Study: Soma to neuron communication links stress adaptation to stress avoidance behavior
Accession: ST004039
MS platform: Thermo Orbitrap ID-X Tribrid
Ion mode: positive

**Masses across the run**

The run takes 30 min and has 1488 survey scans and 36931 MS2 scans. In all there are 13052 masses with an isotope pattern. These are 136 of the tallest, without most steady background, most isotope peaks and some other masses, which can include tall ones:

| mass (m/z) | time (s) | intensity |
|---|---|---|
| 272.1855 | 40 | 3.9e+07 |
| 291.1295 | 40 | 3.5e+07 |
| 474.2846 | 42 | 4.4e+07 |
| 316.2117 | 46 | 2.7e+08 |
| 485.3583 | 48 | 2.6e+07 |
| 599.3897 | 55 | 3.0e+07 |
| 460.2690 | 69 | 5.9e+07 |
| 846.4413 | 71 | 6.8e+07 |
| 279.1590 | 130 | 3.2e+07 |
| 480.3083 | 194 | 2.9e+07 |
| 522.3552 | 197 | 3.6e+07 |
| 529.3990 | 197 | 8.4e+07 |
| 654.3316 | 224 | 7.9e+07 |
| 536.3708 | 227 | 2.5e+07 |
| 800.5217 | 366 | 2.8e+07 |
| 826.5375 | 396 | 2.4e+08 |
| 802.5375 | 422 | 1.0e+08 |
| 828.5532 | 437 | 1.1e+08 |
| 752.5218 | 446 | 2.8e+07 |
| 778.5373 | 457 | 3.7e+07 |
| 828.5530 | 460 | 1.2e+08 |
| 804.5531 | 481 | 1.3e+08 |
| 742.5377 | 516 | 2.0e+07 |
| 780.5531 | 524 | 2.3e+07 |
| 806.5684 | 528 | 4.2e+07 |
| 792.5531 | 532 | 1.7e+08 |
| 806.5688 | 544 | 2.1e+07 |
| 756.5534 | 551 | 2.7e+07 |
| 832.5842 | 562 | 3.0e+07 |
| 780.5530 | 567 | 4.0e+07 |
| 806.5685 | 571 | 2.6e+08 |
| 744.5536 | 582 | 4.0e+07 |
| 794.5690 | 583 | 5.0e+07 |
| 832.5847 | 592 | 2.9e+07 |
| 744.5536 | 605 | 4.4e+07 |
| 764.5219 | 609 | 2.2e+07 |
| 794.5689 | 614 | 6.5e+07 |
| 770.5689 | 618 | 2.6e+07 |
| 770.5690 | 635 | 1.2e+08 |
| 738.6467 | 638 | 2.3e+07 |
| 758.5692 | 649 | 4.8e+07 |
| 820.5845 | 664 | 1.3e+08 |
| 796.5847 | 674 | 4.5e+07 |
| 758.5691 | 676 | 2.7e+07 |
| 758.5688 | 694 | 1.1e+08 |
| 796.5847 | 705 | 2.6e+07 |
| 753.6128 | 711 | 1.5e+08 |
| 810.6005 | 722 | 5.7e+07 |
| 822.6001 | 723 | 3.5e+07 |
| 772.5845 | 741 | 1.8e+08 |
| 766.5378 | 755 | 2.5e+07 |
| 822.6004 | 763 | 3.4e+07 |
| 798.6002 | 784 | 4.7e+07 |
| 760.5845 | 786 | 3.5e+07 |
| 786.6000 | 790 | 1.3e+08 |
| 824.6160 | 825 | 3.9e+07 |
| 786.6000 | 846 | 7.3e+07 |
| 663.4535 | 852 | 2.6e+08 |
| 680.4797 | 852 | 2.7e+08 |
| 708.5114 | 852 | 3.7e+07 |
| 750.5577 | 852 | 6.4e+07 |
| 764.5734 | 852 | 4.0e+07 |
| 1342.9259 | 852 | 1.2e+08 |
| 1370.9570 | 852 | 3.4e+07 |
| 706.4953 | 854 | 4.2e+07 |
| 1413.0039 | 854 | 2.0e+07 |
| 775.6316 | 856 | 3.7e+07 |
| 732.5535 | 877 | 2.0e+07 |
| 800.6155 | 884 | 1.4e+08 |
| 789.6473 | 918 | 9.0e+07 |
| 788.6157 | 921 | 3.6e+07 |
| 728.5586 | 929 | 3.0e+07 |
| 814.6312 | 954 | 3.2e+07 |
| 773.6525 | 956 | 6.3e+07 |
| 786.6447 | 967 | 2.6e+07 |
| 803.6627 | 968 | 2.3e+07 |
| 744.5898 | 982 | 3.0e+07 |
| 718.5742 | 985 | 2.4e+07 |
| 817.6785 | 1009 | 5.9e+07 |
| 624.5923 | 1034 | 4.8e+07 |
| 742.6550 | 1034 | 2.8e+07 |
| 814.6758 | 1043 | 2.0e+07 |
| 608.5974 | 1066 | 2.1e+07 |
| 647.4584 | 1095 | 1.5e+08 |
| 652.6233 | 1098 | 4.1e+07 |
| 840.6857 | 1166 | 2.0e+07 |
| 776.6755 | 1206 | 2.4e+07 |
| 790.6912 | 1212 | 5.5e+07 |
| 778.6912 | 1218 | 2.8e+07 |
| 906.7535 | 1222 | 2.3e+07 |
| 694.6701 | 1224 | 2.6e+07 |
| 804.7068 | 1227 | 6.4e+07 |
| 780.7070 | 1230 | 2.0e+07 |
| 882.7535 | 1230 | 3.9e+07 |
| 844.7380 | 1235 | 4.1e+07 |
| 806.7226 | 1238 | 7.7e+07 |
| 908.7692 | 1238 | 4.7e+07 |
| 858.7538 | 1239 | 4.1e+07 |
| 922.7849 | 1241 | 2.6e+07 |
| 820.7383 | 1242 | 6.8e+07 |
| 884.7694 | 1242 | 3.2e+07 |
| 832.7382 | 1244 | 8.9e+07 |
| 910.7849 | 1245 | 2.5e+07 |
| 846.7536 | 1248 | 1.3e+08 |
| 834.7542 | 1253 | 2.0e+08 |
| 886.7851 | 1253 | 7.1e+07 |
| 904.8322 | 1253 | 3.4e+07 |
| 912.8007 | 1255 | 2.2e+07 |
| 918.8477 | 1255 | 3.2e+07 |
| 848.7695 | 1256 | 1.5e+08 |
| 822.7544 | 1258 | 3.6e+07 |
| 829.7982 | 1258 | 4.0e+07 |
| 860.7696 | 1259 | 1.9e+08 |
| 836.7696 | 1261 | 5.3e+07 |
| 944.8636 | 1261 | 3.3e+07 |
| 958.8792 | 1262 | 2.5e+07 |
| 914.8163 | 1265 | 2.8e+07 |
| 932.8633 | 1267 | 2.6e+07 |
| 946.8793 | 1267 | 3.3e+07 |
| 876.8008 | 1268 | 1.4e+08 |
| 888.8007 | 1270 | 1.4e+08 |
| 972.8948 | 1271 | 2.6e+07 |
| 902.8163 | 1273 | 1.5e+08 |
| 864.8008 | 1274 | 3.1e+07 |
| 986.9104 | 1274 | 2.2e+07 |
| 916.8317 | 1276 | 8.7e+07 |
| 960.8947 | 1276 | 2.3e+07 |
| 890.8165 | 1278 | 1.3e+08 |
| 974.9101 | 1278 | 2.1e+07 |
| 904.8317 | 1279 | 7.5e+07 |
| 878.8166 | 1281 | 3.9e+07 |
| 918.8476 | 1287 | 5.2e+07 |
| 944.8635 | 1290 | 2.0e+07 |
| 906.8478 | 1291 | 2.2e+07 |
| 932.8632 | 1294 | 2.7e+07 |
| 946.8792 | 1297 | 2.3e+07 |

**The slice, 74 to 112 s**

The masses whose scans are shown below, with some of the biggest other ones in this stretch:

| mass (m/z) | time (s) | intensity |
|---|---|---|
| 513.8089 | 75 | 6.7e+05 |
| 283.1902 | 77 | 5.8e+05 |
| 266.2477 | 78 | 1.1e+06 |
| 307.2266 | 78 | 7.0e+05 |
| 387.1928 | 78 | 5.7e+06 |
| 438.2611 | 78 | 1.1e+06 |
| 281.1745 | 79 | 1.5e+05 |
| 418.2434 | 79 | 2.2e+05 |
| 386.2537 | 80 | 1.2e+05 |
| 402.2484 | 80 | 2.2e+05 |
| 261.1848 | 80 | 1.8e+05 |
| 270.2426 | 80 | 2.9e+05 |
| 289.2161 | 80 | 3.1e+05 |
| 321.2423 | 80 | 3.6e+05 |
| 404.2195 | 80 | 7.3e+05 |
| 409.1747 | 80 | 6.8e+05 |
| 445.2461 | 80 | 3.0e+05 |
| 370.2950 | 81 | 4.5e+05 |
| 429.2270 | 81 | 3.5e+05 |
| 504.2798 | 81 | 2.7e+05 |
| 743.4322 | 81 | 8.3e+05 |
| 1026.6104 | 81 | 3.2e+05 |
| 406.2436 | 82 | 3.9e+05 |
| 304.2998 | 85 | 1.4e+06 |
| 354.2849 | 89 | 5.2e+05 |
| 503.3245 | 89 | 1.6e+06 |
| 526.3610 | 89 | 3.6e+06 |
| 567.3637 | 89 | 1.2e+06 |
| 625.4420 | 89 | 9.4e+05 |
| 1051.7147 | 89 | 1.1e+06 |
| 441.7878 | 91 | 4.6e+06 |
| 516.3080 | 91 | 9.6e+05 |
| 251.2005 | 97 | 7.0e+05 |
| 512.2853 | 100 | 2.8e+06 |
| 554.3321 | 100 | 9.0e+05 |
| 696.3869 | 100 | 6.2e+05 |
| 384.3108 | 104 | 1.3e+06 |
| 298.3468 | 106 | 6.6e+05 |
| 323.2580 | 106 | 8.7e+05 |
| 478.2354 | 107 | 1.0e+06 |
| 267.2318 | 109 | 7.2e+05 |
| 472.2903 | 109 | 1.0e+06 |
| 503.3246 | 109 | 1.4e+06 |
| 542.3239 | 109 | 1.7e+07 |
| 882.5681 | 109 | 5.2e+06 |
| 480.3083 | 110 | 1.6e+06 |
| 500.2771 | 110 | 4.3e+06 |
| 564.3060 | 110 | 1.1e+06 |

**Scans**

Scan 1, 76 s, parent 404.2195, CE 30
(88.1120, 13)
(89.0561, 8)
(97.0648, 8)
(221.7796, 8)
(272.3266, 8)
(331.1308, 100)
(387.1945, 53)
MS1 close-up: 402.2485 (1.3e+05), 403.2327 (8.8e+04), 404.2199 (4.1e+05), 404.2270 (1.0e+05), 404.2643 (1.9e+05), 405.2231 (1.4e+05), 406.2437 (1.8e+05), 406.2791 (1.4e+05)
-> Low-mass fragments fit 97.0648 C6H9O+, 88.1120 C5H14N+.

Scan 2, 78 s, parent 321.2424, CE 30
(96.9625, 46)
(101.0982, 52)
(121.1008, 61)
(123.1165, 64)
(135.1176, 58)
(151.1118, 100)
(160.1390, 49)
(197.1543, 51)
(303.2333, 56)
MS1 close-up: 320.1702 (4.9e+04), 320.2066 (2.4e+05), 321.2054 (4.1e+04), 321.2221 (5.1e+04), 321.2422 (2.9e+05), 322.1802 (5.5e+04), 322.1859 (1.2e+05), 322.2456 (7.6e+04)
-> A weak lead: FA 20:4;O, C20H32O3, [M+H]+.
Annotated peaks:
  121.1008: C9H13+
  123.1165: C9H15+
  135.1176: C10H15+
  151.1118: C10H15O+

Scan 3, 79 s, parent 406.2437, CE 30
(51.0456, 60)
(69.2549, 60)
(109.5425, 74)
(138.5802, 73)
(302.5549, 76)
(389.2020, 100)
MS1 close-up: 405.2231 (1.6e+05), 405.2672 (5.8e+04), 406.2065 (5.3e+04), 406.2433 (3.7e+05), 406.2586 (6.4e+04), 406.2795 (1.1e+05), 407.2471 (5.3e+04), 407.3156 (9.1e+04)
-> Best ion formula, uncertain: C19H36NO8+. This scan alone may not settle the call. Much of the strong signal is not assigned to this ion.

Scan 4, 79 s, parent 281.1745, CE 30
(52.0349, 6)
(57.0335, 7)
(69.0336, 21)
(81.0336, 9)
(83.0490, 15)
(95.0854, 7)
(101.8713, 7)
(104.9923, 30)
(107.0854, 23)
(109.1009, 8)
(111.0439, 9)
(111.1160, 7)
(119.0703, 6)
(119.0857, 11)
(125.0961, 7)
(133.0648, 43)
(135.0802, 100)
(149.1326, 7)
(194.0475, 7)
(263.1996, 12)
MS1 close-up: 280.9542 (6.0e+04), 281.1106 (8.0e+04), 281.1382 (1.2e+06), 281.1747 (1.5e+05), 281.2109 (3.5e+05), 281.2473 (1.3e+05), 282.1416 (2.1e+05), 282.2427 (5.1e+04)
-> Ion formula C16H25O4+; adduct and structure open.
Annotated peaks:
  57.0335: C3H5O+
  69.0336: C4H5O+
  81.0336: C5H5O+
  83.0490: C5H7O+
  95.0854: C7H11+
  107.0854: C8H11+
  109.1009: C8H13+
  111.0439: C6H7O2+
  111.1160: C8H15+
  119.0703: C5H11O3+
  119.0857: C9H11+
  125.0961: C8H13O+
  133.0648: C9H9O+
  135.0802: C9H11O+
  149.1326: C11H17+

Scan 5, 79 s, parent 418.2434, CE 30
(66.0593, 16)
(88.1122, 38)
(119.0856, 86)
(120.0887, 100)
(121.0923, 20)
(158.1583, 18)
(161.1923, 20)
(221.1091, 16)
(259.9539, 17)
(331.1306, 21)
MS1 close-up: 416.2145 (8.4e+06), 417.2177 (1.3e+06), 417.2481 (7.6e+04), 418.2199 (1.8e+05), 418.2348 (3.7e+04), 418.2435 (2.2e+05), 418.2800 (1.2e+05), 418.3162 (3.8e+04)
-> Low-mass fragments fit 119.0856 C9H11+, 88.1122 C5H14N+. The spectrum may be mixed.

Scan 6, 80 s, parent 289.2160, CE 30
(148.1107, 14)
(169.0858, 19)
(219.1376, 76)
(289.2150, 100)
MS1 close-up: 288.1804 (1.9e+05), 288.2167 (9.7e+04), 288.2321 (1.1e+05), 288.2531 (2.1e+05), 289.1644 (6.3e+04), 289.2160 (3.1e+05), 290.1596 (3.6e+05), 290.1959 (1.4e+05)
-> Best ion formula, uncertain: C19H29O2+.
Annotated peaks:
  219.1376: C14H19O2+ loss of C5H10
  289.2150: precursor

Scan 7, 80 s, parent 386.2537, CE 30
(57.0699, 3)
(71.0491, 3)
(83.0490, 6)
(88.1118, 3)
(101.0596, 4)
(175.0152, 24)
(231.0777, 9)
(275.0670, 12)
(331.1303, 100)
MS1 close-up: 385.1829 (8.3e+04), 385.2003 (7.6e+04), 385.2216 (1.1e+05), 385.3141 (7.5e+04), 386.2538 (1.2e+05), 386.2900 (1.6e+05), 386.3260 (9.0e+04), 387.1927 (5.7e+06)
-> Best ion formula, uncertain: C20H36NO6+. Another ion of the same compound would help confirm this. Much of the strong signal is not assigned to this ion. The spectrum may be mixed.

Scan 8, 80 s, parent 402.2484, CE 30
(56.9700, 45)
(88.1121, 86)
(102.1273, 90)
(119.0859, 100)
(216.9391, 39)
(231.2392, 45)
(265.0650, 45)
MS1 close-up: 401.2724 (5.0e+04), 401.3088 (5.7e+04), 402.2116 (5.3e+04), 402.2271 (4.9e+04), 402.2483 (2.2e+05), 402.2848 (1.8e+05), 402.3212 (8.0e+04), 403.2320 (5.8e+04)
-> Best ion formula, uncertain: C20H36NO7+. Another ion of the same compound would help confirm this. The spectrum may be mixed.
Annotated peaks:
  88.1121: C5H14N+
  102.1273: C6H16N+
  119.0859: C9H11+

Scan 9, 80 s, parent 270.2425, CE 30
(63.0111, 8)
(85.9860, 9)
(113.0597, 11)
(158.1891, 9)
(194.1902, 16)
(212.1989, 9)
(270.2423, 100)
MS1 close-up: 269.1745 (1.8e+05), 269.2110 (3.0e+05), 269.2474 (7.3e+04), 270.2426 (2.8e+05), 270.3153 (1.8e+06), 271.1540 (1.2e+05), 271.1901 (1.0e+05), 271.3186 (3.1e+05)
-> Ion formula C16H32NO2+; adduct and structure open. This scan alone may not settle the call. The spectrum may be mixed.
Annotated peaks:
  113.0597: C6H9O2+
  158.1891: C10H24N+
  194.1902: C13H24N+ loss of C3H8O2
  270.2423: precursor

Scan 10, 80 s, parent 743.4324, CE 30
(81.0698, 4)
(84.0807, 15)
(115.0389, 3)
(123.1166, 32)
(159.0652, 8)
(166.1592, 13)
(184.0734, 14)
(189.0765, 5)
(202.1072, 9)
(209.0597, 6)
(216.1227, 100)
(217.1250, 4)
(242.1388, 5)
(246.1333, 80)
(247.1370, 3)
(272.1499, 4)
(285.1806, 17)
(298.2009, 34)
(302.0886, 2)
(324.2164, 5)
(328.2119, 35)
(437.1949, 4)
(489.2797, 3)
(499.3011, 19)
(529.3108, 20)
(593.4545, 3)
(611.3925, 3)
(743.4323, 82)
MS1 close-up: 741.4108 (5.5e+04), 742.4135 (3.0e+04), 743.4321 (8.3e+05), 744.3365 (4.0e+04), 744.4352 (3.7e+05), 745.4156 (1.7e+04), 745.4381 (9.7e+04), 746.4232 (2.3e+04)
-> Low-mass fragments fit 159.0652 C7H11O4+, 123.1166 C9H15+, 84.0807 C5H10N+.

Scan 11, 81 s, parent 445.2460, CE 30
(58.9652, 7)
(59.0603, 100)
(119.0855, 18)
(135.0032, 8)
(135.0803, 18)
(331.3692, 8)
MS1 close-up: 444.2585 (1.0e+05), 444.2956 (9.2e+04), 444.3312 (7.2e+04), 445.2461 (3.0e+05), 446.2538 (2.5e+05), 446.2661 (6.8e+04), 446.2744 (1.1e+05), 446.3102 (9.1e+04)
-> Low-mass fragments fit 135.0803 C9H11O+, 119.0855 C9H11+, 59.0603 C2H7N2+.

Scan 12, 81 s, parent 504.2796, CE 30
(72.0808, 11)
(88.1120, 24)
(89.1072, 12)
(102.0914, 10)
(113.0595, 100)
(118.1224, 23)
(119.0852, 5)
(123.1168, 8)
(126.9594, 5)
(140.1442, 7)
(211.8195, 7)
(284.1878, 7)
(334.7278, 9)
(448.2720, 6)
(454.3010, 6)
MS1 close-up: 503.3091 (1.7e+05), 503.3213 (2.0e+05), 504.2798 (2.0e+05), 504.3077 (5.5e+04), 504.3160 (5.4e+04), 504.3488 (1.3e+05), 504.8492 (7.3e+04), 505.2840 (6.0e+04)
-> Low-mass fragments fit 123.1168 C9H15+, 118.1224 C6H16NO+, 113.0595 C6H9O2+, 102.0914 C5H12NO+, 89.1072 C4H13N2+, 88.1120 C5H14N+, 72.0808 C4H10N+. The spectrum may be mixed.

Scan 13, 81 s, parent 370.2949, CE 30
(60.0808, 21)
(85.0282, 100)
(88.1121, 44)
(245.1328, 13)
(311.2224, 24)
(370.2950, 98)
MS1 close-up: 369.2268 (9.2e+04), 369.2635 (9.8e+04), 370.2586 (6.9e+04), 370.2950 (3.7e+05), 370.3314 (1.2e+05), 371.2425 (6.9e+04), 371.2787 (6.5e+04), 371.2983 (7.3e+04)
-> Level 3: CAR 14:1 | C21H39NO4 | [M+H]+. The chain is known only by its carbons and double bonds.
Annotated peaks:
  60.0808: C3H10N+
  85.0282: C4H5O2+
  88.1121: C5H14N+
  370.2950: precursor

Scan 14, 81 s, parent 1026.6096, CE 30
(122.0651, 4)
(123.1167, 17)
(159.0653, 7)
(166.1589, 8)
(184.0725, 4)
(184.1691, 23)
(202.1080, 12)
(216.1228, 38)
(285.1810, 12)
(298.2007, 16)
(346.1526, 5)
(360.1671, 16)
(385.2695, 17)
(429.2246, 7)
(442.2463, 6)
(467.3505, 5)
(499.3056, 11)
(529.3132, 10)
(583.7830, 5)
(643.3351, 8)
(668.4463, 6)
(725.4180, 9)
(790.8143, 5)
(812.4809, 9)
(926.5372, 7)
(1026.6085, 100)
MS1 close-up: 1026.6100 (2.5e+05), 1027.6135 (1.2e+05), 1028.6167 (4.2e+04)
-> Low-mass fragments fit 166.1589 C11H20N+, 159.0653 C7H11O4+, 123.1167 C9H15+.

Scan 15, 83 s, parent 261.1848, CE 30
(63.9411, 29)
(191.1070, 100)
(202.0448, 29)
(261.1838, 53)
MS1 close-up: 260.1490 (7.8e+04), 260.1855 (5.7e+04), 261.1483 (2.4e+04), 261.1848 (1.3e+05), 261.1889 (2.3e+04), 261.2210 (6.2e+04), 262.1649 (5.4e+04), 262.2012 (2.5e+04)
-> Best ion formula, uncertain: C17H25O2+.
Chance of each structure for C17H26O3 [M+H-H2O]+:
  Paradol, CCCCCCCC(=O)CCc1ccc(O)c(OC)c1 25%
  none of these 75%
Annotated peaks:
  191.1070: C12H15O2+ loss of C5H10
  261.1838: precursor

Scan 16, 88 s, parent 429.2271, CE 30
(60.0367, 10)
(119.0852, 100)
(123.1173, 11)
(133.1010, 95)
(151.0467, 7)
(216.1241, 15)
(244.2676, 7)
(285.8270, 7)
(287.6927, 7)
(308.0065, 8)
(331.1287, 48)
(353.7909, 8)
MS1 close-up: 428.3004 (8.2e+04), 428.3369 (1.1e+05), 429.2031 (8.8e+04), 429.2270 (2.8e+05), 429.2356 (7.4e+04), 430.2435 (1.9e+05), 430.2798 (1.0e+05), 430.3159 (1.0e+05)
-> Best ion formula, uncertain: C25H33O6+. This scan alone may not settle the call.
Annotated peaks:
  119.0852: C9H11+
  123.1173: C9H15+
  133.1010: C10H13+

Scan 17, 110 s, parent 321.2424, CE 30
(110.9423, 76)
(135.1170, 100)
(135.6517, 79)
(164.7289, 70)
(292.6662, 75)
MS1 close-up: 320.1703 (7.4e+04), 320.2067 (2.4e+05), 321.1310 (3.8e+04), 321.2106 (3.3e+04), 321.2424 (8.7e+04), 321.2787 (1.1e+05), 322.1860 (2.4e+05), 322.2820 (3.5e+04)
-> Ion formula C20H33O3+; adduct and structure open. This scan alone may not settle the call. Much of the strong signal is not assigned to this ion. The spectrum may be mixed.

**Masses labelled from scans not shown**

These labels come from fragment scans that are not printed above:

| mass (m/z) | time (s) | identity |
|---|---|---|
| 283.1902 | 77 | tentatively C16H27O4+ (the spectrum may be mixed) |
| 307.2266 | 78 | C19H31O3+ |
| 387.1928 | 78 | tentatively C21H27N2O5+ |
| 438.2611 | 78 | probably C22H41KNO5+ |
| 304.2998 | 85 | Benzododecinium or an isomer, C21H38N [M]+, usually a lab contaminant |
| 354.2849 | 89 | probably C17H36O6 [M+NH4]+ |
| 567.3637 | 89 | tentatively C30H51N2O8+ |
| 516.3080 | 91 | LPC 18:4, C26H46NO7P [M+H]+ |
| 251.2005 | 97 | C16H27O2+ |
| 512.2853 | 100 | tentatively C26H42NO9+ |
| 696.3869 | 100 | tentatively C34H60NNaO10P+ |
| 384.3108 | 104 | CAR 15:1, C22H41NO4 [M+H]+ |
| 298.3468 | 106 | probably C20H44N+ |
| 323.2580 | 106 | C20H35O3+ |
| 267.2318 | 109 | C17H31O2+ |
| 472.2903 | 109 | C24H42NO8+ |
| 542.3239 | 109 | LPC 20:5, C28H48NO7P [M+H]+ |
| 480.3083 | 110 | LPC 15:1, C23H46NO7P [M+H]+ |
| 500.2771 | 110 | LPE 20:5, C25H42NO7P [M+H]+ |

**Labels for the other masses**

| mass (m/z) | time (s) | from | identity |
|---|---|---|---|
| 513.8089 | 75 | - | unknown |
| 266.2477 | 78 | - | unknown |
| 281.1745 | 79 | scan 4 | C16H25O4+ |
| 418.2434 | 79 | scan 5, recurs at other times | unknown (perhaps background, or a peak's tail) |
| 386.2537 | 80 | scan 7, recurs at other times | tentatively C20H36NO6+ (the spectrum may be mixed) (perhaps background, or a peak's tail) |
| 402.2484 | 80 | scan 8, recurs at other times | tentatively C20H36NO7+ (the spectrum may be mixed) (perhaps background, or a peak's tail) |
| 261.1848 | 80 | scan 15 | tentatively C17H25O2+ |
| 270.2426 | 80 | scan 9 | probably C16H32NO2+ (the spectrum may be mixed) |
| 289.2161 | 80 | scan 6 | tentatively C19H29O2+ |
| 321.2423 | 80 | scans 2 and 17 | tentatively FA 20:4;O, C20H32O3 [M+H]+ |
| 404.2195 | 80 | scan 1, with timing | probably [M+NH4]+ of the molecule that gives 387.1928 (tentatively C21H26N2O5) |
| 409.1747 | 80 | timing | probably [M+Na]+ of the molecule that gives 387.1928 (tentatively C21H26N2O5) |
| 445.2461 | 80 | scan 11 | unknown |
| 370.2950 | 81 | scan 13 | CAR 14:1, C21H39NO4 [M+H]+ |
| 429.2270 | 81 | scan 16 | tentatively C25H33O6+ |
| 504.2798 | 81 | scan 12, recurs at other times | unknown (perhaps background, or a peak's tail) |
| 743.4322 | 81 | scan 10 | unknown |
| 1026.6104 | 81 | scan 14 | unknown |
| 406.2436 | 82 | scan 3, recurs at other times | tentatively C19H36NO8+ (the spectrum may be mixed) (perhaps background, or a peak's tail) |
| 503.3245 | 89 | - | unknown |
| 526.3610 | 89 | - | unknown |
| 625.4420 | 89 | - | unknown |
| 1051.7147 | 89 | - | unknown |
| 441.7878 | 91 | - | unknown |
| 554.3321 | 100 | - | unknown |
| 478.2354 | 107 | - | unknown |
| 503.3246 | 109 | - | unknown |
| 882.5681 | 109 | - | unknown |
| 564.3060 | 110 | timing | probably [M+Na]+ of the molecule that gives 542.3239 (LPC 20:5) |

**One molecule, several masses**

- At 78 s, 3 masses probably come from one molecule, C21H26N2O5: 387.1928 [M+H]+, 409.1747 [M+Na]+ and 404.2195 [M+NH4]+.
- At 109 s, 2 masses probably come from one molecule, LPC 20:5 (C28H48NO7P): 542.3239 [M+H]+ and 564.3060 [M+Na]+.